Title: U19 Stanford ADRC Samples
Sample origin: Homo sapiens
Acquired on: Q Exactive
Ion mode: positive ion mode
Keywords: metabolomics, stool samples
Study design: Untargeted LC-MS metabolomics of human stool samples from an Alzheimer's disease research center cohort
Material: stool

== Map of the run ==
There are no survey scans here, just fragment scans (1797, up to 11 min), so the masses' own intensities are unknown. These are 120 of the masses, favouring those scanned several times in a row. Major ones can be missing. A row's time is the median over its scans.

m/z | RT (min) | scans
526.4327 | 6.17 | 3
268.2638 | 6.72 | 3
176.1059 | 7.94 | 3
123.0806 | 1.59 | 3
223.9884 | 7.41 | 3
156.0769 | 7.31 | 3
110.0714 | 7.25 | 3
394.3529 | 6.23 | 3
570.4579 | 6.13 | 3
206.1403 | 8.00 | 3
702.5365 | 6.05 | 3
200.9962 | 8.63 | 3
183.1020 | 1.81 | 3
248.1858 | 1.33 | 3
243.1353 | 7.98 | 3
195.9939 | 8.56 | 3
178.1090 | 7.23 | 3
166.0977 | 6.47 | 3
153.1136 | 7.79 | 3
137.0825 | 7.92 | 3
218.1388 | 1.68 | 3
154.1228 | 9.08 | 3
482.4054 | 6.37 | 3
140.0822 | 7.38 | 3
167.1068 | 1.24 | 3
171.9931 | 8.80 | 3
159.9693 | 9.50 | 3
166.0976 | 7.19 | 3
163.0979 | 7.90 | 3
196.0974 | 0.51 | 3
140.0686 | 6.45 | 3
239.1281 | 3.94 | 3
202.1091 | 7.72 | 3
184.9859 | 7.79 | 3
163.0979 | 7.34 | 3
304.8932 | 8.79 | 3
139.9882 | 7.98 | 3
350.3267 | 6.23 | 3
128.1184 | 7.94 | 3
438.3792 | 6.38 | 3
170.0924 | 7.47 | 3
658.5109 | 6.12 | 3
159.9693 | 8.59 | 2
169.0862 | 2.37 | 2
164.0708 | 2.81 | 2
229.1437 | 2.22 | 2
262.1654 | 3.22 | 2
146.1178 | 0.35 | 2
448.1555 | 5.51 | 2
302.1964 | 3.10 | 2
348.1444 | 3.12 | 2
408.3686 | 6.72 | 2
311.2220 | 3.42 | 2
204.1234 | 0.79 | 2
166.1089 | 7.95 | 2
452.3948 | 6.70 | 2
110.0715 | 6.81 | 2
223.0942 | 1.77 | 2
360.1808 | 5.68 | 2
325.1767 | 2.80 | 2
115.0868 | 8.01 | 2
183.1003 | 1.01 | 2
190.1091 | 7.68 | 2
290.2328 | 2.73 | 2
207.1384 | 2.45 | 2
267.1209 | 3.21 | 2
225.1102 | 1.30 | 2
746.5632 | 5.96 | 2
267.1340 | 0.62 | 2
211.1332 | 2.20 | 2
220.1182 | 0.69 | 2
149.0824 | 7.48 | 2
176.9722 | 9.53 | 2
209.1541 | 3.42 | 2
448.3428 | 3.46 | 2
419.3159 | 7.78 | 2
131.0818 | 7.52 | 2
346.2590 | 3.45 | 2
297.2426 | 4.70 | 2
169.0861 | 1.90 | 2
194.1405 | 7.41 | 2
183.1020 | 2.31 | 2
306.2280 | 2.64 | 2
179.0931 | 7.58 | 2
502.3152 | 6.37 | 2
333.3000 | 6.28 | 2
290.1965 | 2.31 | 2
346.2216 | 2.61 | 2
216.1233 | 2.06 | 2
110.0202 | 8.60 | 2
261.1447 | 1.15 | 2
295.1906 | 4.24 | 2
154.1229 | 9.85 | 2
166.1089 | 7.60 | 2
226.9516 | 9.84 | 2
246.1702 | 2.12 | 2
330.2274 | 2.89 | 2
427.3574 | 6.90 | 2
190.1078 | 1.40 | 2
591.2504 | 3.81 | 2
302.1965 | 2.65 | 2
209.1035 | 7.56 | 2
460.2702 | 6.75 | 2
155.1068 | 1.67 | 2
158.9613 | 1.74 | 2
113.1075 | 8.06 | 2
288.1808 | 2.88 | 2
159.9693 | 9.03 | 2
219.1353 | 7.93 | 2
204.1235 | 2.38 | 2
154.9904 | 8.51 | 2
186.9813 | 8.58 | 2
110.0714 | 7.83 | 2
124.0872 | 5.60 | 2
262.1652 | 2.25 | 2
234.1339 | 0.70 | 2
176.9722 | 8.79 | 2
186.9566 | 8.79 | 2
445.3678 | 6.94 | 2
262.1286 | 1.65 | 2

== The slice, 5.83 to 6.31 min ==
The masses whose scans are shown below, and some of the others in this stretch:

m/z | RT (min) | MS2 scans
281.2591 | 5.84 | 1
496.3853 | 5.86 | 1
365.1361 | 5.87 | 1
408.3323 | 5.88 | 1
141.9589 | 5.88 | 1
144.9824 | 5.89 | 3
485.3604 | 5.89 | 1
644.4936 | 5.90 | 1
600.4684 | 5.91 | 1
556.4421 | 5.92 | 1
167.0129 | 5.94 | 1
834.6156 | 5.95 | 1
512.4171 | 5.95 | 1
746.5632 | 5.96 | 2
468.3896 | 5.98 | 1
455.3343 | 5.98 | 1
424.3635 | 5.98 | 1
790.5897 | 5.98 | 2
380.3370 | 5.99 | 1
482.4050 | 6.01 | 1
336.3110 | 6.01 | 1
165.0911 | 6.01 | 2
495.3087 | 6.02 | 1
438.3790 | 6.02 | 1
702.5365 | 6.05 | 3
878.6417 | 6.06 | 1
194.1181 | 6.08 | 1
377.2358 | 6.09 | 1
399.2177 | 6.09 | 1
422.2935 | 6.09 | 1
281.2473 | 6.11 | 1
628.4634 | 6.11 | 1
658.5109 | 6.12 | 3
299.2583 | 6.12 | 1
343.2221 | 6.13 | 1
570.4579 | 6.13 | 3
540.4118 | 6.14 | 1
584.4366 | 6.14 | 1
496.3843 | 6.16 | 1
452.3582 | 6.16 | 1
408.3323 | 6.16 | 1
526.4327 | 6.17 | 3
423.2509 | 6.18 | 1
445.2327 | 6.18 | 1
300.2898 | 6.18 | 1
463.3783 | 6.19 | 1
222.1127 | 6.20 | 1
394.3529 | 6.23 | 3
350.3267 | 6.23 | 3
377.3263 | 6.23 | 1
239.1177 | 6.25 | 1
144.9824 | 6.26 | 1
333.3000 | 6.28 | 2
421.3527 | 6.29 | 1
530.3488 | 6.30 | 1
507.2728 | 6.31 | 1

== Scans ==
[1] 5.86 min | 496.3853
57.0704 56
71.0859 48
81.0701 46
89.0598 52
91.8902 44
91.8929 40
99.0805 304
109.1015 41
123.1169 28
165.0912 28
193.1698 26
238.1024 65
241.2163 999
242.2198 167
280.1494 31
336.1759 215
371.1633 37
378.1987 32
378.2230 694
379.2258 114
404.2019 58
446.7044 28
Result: Ion C25H54NO8+, likely [M+NH4]+ of C25H50O8; structure open. Estimated probability 0.90. Likely class: Fatty Acyls. This scan alone may not settle the call.
Assigned peaks:
57.0704 = C4H9+
71.0859 = C5H11+
81.0701 = C6H9+
89.0598 = C4H9O2+
99.0805 = C6H11O+
109.1015 = C8H13+
241.2163 = C15H29O2+
Ranked candidates for C25H50O8 [M+NH4]+:
CCCCCCCCCCCCC(=O)OCCOCCOCCOCCOCCOCCO (in silico) 0.12
CC(C)CCCCCCCCCC(=O)OCCOCCOCCOCCOCCOCCO (in silico) 0.05
other 0.83

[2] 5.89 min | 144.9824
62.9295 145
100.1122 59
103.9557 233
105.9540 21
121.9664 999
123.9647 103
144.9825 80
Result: Reads as inorganic or metal-containing ion. Estimated probability 0.80.

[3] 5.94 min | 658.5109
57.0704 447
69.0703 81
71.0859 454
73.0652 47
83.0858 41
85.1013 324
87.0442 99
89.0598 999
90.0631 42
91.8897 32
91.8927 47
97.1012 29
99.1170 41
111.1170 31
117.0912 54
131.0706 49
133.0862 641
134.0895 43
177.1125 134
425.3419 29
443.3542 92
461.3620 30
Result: [M+NH4]+ of C33H68O11; a weak lead is C13-Alcohol-10-ethoxylate, CCCCCCCCCCCCCOCCOCCOCCOCCOCCOCCOCCOCCOCCOCCO or something close to it. Estimated probability 0.52. Likely class: Organooxygen compounds.
Assigned peaks:
57.0704 = C4H9+
69.0703 = C5H9+
71.0859 = C5H11+
73.0652 = C4H9O+
83.0858 = C6H11+
85.1013 = C6H13+
87.0442 = C4H7O2+
89.0598 = C4H9O2+
99.1170 = C7H15+
117.0912 = C6H13O2+
131.0706 = C6H11O3+
133.0862 = C6H13O3+
177.1125 = C8H17O4+
Ranked candidates for C33H68O11 [M+NH4]+:
C13-Alcohol-10-ethoxylate, CCCCCCCCCCCCCOCCOCCOCCOCCOCCOCCOCCOCCOCCOCCO 0.38
CC(C)CCCCCCCCCCOCCOCCOCCOCCOCCOCCOCCOCCOCCOCCO 0.04
other 0.58

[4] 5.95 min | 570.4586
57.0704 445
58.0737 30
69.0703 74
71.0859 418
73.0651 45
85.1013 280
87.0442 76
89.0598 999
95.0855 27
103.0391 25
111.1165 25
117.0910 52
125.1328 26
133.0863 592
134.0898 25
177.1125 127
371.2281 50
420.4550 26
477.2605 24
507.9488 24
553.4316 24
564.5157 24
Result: [M+NH4]+ of C29H60O9; a weak lead is CCCCCCCCCCCCCOCCOCCOCCOCCOCCOCCOCCOCCO or something close to it. Estimated probability 0.52. Likely class: Organooxygen compounds.
Assigned peaks:
57.0704 = C4H9+
69.0703 = C5H9+
71.0859 = C5H11+
73.0651 = C4H9O+
85.1013 = C6H13+
87.0442 = C4H7O2+
89.0598 = C4H9O2+
117.0910 = C6H13O2+
133.0863 = C6H13O3+
177.1125 = C8H17O4+
371.2281 = C16H35O9+ (C13H29N lost)
Ranked candidates for C29H60O9 [M+NH4]+:
CCCCCCCCCCCCCOCCOCCOCCOCCOCCOCCOCCOCCO 0.41
CC(C)CCCCCCCCCCOCCOCCOCCOCCOCCOCCOCCOCCO 0.10
other 0.49

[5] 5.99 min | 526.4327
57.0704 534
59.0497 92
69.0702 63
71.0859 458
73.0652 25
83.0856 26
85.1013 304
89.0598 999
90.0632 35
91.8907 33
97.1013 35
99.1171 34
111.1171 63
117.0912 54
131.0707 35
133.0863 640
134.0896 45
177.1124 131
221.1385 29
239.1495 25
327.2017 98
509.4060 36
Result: [M+NH4]+ of C27H56O8; a weak lead is CCCCCCCCCCCCCOCCOCCOCCOCCOCCOCCOCCO or something close to it. Estimated probability 0.68.
Assigned peaks:
57.0704 = C4H9+
59.0497 = C3H7O+
69.0702 = C5H9+
71.0859 = C5H11+
85.1013 = C6H13+
111.1171 = C8H15+
117.0912 = C6H13O2+
327.2017 = C14H31O8+ (C13H29N lost)

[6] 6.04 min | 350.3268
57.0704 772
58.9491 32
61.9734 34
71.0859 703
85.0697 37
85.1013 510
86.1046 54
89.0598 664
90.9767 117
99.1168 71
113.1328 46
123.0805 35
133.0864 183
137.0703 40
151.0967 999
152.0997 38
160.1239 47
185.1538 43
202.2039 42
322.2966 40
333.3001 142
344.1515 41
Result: [M+NH4]+ of C19H40O4; a weak lead is 2-[2-(2-tridecoxyethoxy)ethoxy]ethanol, CCCCCCCCCCCCCOCCOCCOCCO or something close to it. Estimated probability 0.57. Likely class: Organooxygen compounds.
Assigned peaks:
57.0704 = C4H9+
71.0859 = C5H11+
85.1013 = C6H13+
99.1168 = C7H15+
113.1328 = C8H17+
151.0967 = C6H15O4+ (C13H29N lost)
185.1538 = C11H21O2+
333.3001 = C19H41O4+ (NH3 lost)

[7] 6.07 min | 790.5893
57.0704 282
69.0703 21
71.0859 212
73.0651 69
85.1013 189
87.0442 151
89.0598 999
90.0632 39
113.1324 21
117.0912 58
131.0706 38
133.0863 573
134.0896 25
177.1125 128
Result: Ion C39H84NO14+, likely [M+NH4]+ of C39H80O14; structure open. Estimated probability 0.90.
Assigned peaks:
57.0704 = C4H9+
71.0859 = C5H11+
73.0651 = C4H9O+
85.1013 = C6H13+
87.0442 = C4H7O2+
89.0598 = C4H9O2+
117.0912 = C6H13O2+
133.0863 = C6H13O3+
177.1125 = C8H17O4+
Ranked candidates for C39H80O14 [M+NH4]+:
CCCCCCCCCCCCCOCCOCCOCCOCCOCCOCCOCCOCCOCCOCCOCCOCCOCCO 0.26
CC(C)CCCCCCCCCCOCCOCCOCCOCCOCCOCCOCCOCCOCCOCCOCCOCCOCCO 0.05
other 0.69

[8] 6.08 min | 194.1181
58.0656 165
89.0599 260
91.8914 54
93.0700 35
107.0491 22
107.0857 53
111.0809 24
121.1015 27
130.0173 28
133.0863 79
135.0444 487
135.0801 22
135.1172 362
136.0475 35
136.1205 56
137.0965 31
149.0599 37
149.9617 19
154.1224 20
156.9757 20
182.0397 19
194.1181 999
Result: Best ion formula, uncertain: C11H16NO2+. Estimated probability 0.80.
Assigned peaks:
58.0656 = C3H8N+ (C8H8O2 lost)
93.0700 = C7H9+ (C4H7NO2 lost)
107.0491 = C7H7O+ (C4H9NO lost)
107.0857 = C8H11+ (C3H5NO2 lost)
111.0809 = C7H11O+ (C4H5NO lost)
121.1015 = C9H13+ (C2H3NO2 lost)
135.0444 = C8H7O2+ (C3H9N lost)
135.0801 = C9H11O+ (C2H5NO lost)
135.1172 = C10H15+ (CHNO2 lost)
137.0965 = C9H13O+ (C2H3NO lost)
149.0599 = C9H9O2+ (C2H7N lost)
194.1181 = C11H16NO2+ precursor

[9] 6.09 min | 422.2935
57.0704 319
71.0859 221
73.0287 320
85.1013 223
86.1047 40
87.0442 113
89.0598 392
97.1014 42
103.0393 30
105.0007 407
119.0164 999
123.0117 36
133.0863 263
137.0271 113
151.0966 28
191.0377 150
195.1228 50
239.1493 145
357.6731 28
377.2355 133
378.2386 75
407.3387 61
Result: Ion C21H44NO5S+, likely [M+NH4]+ of C21H40O5S; structure open. Estimated probability 0.84.
Assigned peaks:
57.0704 = C4H9+
71.0859 = C5H11+
73.0287 = C3H5O2+
85.1013 = C6H13+
87.0442 = C4H7O2+
97.1014 = C7H13+
105.0007 = C3H5O2S+
119.0164 = C4H7O2S+
137.0271 = C4H9O3S+
191.0377 = C7H11O4S+
195.1228 = C8H19O5+
377.2355 = C19H37O5S+ (C2H7N lost)

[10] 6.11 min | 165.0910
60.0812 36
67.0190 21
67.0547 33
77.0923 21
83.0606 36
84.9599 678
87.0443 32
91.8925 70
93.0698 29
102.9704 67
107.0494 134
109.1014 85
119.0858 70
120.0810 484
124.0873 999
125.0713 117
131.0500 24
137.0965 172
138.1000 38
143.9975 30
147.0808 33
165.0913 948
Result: Precursor loses CO to 137.0965. Small ions: 137.0965 C9H13O+, 125.0713 C6H9N2O+, 124.0873 C6H10N3+, 120.0810 C8H10N+, 119.0858 C9H11+, 109.1014 C8H13+, 107.0494 C7H7O+. No formula scored well. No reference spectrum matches.

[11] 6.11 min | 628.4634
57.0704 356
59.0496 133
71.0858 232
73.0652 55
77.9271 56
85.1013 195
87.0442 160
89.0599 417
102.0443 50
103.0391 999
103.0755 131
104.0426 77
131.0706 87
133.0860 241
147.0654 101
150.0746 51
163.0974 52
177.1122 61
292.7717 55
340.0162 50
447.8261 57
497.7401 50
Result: [M+NH4]+ of C31H62O11; a weak lead is CCCCCCCCCCCCCOCCOCCOCCOCCOCCOCCOCCOCCOCC(=O)O or something close to it. Estimated probability 0.57.
Assigned peaks:
57.0704 = C4H9+
59.0496 = C3H7O+
71.0858 = C5H11+
73.0652 = C4H9O+
85.1013 = C6H13+
87.0442 = C4H7O2+
89.0599 = C4H9O2+
103.0391 = C4H7O3+
103.0755 = C5H11O2+
131.0706 = C6H11O3+
133.0860 = C6H13O3+
147.0654 = C6H11O4+
163.0974 = C7H15O4+
177.1122 = C8H17O4+

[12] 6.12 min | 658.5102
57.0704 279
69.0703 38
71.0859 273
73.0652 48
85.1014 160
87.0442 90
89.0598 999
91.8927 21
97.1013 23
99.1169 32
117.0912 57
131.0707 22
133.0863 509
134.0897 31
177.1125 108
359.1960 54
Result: [M+NH4]+ of C33H68O11; a weak lead is C13-Alcohol-10-ethoxylate, CCCCCCCCCCCCCOCCOCCOCCOCCOCCOCCOCCOCCOCCOCCO or something close to it. Estimated probability 0.52.
Assigned peaks:
57.0704 = C4H9+
71.0859 = C5H11+
73.0652 = C4H9O+
85.1014 = C6H13+
87.0442 = C4H7O2+
89.0598 = C4H9O2+
117.0912 = C6H13O2+
133.0863 = C6H13O3+
177.1125 = C8H17O4+
Ranked candidates for C33H68O11 [M+NH4]+:
C13-Alcohol-10-ethoxylate, CCCCCCCCCCCCCOCCOCCOCCOCCOCCOCCOCCOCCOCCOCCO 0.38
CC(C)CCCCCCCCCCOCCOCCOCCOCCOCCOCCOCCOCCOCCOCCO 0.04
other 0.58

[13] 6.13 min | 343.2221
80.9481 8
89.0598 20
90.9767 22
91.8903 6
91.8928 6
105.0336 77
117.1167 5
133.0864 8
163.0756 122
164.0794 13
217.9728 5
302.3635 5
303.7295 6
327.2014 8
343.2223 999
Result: Small ions: 133.0864 C6H13O3+, 89.0598 C4H9O2+. Formula candidates: C17H31N2O5+ 0.14. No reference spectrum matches.

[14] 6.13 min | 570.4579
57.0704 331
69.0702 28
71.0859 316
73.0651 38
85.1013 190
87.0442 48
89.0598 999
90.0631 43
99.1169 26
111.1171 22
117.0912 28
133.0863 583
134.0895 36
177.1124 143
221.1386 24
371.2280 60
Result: [M+NH4]+ of C29H60O9; a weak lead is CCCCCCCCCCCCCOCCOCCOCCOCCOCCOCCOCCOCCO or something close to it. Estimated probability 0.52.
Assigned peaks:
57.0704 = C4H9+
71.0859 = C5H11+
85.1013 = C6H13+
87.0442 = C4H7O2+
89.0598 = C4H9O2+
133.0863 = C6H13O3+
177.1124 = C8H17O4+
371.2280 = C16H35O9+ (C13H29N lost)
Ranked candidates for C29H60O9 [M+NH4]+:
CCCCCCCCCCCCCOCCOCCOCCOCCOCCOCCOCCOCCO 0.41
CC(C)CCCCCCCCCCOCCOCCOCCOCCOCCOCCOCCOCCO 0.10
other 0.49

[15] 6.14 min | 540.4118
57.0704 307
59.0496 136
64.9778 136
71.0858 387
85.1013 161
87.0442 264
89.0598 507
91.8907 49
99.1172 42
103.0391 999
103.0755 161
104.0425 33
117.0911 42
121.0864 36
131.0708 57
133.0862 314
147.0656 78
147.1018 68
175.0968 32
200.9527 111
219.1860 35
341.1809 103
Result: [M+NH4]+ of C27H54O9; a weak lead is CCCCCCCCCCCCCOCCOCCOCCOCCOCCOCCOCC(=O)O or something close to it. Estimated probability 0.65.
Assigned peaks:
57.0704 = C4H9+
59.0496 = C3H7O+
71.0858 = C5H11+
85.1013 = C6H13+
87.0442 = C4H7O2+
89.0598 = C4H9O2+
99.1172 = C7H15+
103.0391 = C4H7O3+
103.0755 = C5H11O2+
117.0911 = C6H13O2+
131.0708 = C6H11O3+
133.0862 = C6H13O3+
147.0656 = C6H11O4+
147.1018 = C7H15O3+
341.1809 = C14H29O9+ (C13H29N lost)

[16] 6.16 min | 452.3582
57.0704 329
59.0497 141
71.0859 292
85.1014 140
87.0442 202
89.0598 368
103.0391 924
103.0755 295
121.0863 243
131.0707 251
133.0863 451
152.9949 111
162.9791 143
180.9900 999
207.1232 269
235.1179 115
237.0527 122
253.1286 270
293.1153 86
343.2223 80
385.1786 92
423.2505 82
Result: Ion C23H50NO7+, likely [M+NH4]+ of C23H46O7; structure open. Estimated probability 0.95.
Assigned peaks:
57.0704 = C4H9+
59.0497 = C3H7O+
71.0859 = C5H11+
85.1014 = C6H13+
87.0442 = C4H7O2+
89.0598 = C4H9O2+
103.0391 = C4H7O3+
103.0755 = C5H11O2+
121.0863 = C5H13O3+
131.0707 = C6H11O3+
133.0863 = C6H13O3+
207.1232 = C9H19O5+
235.1179 = C10H19O6+
253.1286 = C10H21O7+ (C13H29N lost)

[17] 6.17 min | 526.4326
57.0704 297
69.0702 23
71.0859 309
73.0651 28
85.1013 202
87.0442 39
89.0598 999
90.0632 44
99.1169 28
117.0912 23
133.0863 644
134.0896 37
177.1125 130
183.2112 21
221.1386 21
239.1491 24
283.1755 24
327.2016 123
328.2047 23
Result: [M+NH4]+ of C27H56O8; a weak lead is CCCCCCCCCCCCCOCCOCCOCCOCCOCCOCCOCCO or something close to it. Estimated probability 0.69.
Assigned peaks:
57.0704 = C4H9+
71.0859 = C5H11+
85.1013 = C6H13+
327.2016 = C14H31O8+ (C13H29N lost)

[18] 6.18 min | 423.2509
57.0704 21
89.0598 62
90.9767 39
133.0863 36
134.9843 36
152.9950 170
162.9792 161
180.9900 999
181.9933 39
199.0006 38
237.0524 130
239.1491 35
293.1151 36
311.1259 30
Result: Tentatively dibutyl 2-dibutoxyphosphorylbutanedioate, CCCCOC(=O)CC(C(=O)OCCCC)P(=O)(OCCCC)OCCCC (C20H39O7P, [M+H]+). Estimated probability 0.62.
Assigned peaks:
89.0598 = C4H9O2+
152.9950 = C3H6O5P+
162.9792 = C4H4O5P+
180.9900 = C4H6O6P+
237.0524 = C8H14O6P+ (C12H26O lost)
Ranked candidates for C20H39O7P [M+H]+:
dibutyl 2-dibutoxyphosphorylbutanedioate, CCCCOC(=O)CC(C(=O)OCCCC)P(=O)(OCCCC)OCCCC 0.62
other 0.38

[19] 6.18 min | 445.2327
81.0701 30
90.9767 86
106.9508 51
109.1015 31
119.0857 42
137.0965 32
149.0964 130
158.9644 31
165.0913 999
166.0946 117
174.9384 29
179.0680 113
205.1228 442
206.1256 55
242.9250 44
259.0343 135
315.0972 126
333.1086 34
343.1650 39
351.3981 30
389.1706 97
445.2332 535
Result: Elutes with scan 18, and the two masses fit one molecule, C20H39O7P, as [M+H]+ there and [M+Na]+ here. So this ion is probably C20H39NaO7P+.
Assigned peaks:
119.0857 = C9H11+
149.0964 = C10H13O+
165.0913 = C10H13O2+
179.0680 = C8H12NaO3+
205.1228 = C13H17O2+
259.0343 = C8H13NaO6P+ (C12H26O lost)
315.0972 = C12H21NaO6P+ (C8H18O lost)
389.1706 = C16H31NaO7P+ (C4H8 lost)
445.2332 = C20H39NaO7P+ precursor
Ranked candidates for C20H39O7P [M+Na]+:
dibutyl 2-dibutoxyphosphorylbutanedioate, CCCCOC(=O)CC(C(=O)OCCCC)P(=O)(OCCCC)OCCCC 0.34
CC(C)COC(=O)CC(C(=O)OCC(C)C)P(=O)(OCC(C)C)OCC(C)C (in silico) 0.04
other 0.62

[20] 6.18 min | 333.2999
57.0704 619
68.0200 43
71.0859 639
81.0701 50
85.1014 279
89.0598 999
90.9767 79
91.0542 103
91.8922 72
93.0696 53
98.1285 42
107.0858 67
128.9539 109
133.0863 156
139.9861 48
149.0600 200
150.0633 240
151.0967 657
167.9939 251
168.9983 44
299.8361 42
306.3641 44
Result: Comes out with scan 6, and the two masses fit one molecule, C19H40O4, as [M+NH4]+ there and [M+H]+ here. [M+H]+ of C19H40O4; a weak lead is 2-[2-(2-tridecoxyethoxy)ethoxy]ethanol, CCCCCCCCCCCCCOCCOCCOCCO or something close to it. Estimated probability 0.62. Likely class: Organooxygen compounds.
Assigned peaks:
57.0704 = C4H9+
71.0859 = C5H11+
81.0701 = C6H9+
85.1014 = C6H13+
91.0542 = C7H7+
93.0696 = C7H9+
107.0858 = C8H11+
151.0967 = C6H15O4+ (C13H26 lost)

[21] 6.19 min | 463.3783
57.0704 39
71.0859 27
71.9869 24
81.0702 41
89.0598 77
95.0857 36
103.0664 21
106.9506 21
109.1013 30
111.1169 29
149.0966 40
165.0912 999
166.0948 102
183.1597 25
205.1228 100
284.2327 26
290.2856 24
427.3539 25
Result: Best ion formula, uncertain: C29H51O4+. Estimated probability 0.80.
Assigned peaks:
81.0702 = C6H9+
149.0966 = C10H13O+
165.0912 = C10H13O2+
205.1228 = C13H17O2+

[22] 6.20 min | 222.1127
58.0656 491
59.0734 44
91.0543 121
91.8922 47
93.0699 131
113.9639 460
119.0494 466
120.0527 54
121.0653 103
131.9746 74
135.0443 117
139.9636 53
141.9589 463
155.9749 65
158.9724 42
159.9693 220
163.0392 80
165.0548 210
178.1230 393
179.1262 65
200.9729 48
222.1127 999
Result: Best ion formula, uncertain: C12H16NO3+. Estimated probability 0.85.
Assigned peaks:
58.0656 = C3H8N+ (C9H8O3 lost)
91.0543 = C7H7+ (C5H9NO3 lost)
93.0699 = C7H9+ (C5H7NO3 lost)
119.0494 = C8H7O+ (C4H9NO2 lost)
121.0653 = C8H9O+ (C4H7NO2 lost)
135.0443 = C8H7O2+ (C4H9NO lost)
163.0392 = C9H7O3+ (C3H9N lost)
165.0548 = C9H9O3+ (C3H7N lost)
178.1230 = C11H16NO+ (CO2 lost)
222.1127 = C12H16NO3+ precursor

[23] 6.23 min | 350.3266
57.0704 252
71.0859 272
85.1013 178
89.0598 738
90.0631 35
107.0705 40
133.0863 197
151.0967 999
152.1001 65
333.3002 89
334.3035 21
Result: [M+NH4]+ of C19H40O4; a weak lead is 2-[2-(2-tridecoxyethoxy)ethoxy]ethanol, CCCCCCCCCCCCCOCCOCCOCCO or something close to it. Estimated probability 0.59.
Assigned peaks:
57.0704 = C4H9+
71.0859 = C5H11+
85.1013 = C6H13+
151.0967 = C6H15O4+ (C13H29N lost)
333.3002 = C19H41O4+ (NH3 lost)

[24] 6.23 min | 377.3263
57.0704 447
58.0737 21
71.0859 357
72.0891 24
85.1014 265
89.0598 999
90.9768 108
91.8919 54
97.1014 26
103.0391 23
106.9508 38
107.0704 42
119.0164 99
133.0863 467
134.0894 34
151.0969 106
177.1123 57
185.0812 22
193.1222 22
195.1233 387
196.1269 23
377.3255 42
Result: [M+H]+ of C21H44O5; a weak lead is 2-[2-[2-(2-tridecoxyethoxy)ethoxy]ethoxy]ethanol, CCCCCCCCCCCCCOCCOCCOCCOCCO or something close to it. Estimated probability 0.57. Likely class: Organooxygen compounds.
Assigned peaks:
57.0704 = C4H9+
71.0859 = C5H11+
85.1014 = C6H13+
107.0704 = C4H11O3+
151.0969 = C6H15O4+
195.1233 = C8H19O5+ (C13H26 lost)
377.3255 = C21H45O5+ precursor

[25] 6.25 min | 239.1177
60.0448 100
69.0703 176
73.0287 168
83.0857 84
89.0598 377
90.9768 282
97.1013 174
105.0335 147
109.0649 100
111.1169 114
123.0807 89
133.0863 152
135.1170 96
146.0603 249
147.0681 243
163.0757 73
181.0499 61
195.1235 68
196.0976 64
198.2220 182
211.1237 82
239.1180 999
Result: Best ion formula, uncertain: C15H15N2O+. This spectrum alone may not be enough to confirm it.

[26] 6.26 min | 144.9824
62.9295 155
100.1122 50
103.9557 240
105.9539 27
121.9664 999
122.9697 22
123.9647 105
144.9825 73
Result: Reads as inorganic or metal-containing ion. Estimated probability 0.80.

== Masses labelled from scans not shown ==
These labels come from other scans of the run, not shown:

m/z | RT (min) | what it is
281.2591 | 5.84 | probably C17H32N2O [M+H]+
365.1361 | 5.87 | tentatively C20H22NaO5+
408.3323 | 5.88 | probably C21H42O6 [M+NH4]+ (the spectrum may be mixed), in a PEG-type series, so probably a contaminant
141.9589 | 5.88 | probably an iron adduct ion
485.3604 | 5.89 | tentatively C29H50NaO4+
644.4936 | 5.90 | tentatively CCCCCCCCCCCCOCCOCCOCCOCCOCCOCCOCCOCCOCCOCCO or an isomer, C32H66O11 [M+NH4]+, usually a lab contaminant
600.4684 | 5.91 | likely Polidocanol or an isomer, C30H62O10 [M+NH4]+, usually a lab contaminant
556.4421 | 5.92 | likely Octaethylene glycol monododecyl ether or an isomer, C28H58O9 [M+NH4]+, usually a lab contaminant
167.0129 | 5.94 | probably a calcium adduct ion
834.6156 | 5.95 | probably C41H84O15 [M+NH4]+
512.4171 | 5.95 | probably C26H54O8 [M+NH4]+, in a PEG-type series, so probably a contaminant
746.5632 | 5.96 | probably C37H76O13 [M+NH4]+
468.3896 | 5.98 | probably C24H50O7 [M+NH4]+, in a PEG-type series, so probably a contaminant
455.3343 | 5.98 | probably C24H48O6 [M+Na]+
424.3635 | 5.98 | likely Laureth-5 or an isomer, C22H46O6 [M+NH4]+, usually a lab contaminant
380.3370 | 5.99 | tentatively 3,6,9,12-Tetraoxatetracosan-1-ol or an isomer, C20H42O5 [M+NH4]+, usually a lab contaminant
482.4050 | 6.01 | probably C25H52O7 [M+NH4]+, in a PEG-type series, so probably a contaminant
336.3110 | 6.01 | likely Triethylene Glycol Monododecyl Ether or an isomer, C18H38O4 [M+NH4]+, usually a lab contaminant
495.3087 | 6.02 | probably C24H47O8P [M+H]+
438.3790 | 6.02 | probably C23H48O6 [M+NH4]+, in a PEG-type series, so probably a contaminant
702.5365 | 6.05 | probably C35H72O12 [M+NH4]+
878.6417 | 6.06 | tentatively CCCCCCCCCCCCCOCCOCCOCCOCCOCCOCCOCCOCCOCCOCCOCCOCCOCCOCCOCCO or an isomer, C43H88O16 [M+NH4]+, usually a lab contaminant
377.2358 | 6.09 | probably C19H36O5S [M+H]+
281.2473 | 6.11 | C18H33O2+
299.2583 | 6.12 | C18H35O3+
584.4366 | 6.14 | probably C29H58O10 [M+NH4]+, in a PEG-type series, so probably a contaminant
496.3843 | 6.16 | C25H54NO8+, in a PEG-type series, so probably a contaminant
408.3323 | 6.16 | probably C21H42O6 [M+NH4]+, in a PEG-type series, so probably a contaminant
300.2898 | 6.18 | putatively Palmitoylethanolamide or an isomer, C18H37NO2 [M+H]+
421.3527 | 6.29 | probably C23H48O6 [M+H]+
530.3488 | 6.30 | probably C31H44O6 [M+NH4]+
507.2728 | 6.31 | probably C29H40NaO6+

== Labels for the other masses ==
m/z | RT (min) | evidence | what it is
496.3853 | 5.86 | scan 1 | probably C25H50O8 [M+NH4]+, in a PEG-type series, so probably a contaminant
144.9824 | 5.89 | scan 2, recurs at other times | probably an inorganic or metal-containing ion (perhaps background, or a peak's tail)
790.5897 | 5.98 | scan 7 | probably C39H80O14 [M+NH4]+
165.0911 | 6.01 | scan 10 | unassigned
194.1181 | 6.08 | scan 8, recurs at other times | tentatively C11H16NO2+ (perhaps background, or a peak's tail)
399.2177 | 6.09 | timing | probably [M+Na]+ of the molecule that gives 377.2358 (C19H36O5S)
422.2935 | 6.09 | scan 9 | probably C21H40O5S [M+NH4]+
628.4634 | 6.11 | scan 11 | tentatively CCCCCCCCCCCCCOCCOCCOCCOCCOCCOCCOCCOCCOCC(=O)O or an isomer, C31H62O11 [M+NH4]+, usually a lab contaminant
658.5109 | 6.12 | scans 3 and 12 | tentatively C13-Alcohol-10-ethoxylate or an isomer, C33H68O11 [M+NH4]+, usually a lab contaminant
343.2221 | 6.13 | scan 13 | unassigned
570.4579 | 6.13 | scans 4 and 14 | tentatively CCCCCCCCCCCCCOCCOCCOCCOCCOCCOCCOCCOCCO or an isomer, C29H60O9 [M+NH4]+, usually a lab contaminant
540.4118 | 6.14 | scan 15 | tentatively CCCCCCCCCCCCCOCCOCCOCCOCCOCCOCCOCC(=O)O or an isomer, C27H54O9 [M+NH4]+, usually a lab contaminant
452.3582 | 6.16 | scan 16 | probably C23H46O7 [M+NH4]+, in a PEG-type series, so probably a contaminant
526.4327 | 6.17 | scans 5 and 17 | tentatively CCCCCCCCCCCCCOCCOCCOCCOCCOCCOCCOCCO or an isomer, C27H56O8 [M+NH4]+, usually a lab contaminant
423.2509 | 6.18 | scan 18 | tentatively dibutyl 2-dibutoxyphosphorylbutanedioate, C20H39O7P [M+H]+, usually a lab contaminant
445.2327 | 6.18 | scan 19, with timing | probably [M+Na]+ of the molecule that gives 423.2509 (tentatively dibutyl 2-dibutoxyphosphorylbutanedioate), usually a lab contaminant
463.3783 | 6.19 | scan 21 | tentatively C29H51O4+
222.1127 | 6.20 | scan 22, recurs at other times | tentatively C12H16NO3+ (perhaps background, or a peak's tail)
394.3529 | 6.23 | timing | probably [M+NH4]+ of the molecule that gives 377.3263 (C21H44O5), usually a lab contaminant
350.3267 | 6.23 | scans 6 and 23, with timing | probably [M+NH4]+ of the molecule that gives 333.3000 (tentatively 2-[2-(2-tridecoxyethoxy)ethoxy]ethanol or an isomer), usually a lab contaminant
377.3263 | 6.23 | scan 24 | tentatively 2-[2-[2-(2-tridecoxyethoxy)ethoxy]ethoxy]ethanol or an isomer, C21H44O5 [M+H]+, usually a lab contaminant
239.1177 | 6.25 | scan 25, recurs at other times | tentatively C15H15N2O+ (perhaps background, or a peak's tail)
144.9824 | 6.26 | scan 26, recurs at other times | probably an inorganic or metal-containing ion (perhaps background, or a peak's tail)
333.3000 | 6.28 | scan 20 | tentatively 2-[2-(2-tridecoxyethoxy)ethoxy]ethanol or an isomer, C19H40O4 [M+H]+, usually a lab contaminant

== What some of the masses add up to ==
- At 6.09 min, 2 masses probably come from one molecule, C19H36O5S: 377.2358 [M+H]+ and 399.2177 [M+Na]+.
- At 6.18 min, 2 masses probably come from one molecule, tentatively dibutyl 2-dibutoxyphosphorylbutanedioate (C20H39O7P), usually a lab contaminant: 423.2509 [M+H]+ and 445.2327 [M+Na]+.
- At 6.23 min, 2 masses probably come from one molecule, tentatively 2-[2-[2-(2-tridecoxyethoxy)ethoxy]ethoxy]ethanol or an isomer (C21H44O5), usually a lab contaminant: 377.3263 [M+H]+ and 394.3529 [M+NH4]+.
- At 6.28 min, 2 masses probably come from one molecule, tentatively 2-[2-(2-tridecoxyethoxy)ethoxy]ethanol or an isomer (C19H40O4), usually a lab contaminant: 333.3000 [M+H]+ and 350.3267 [M+NH4]+.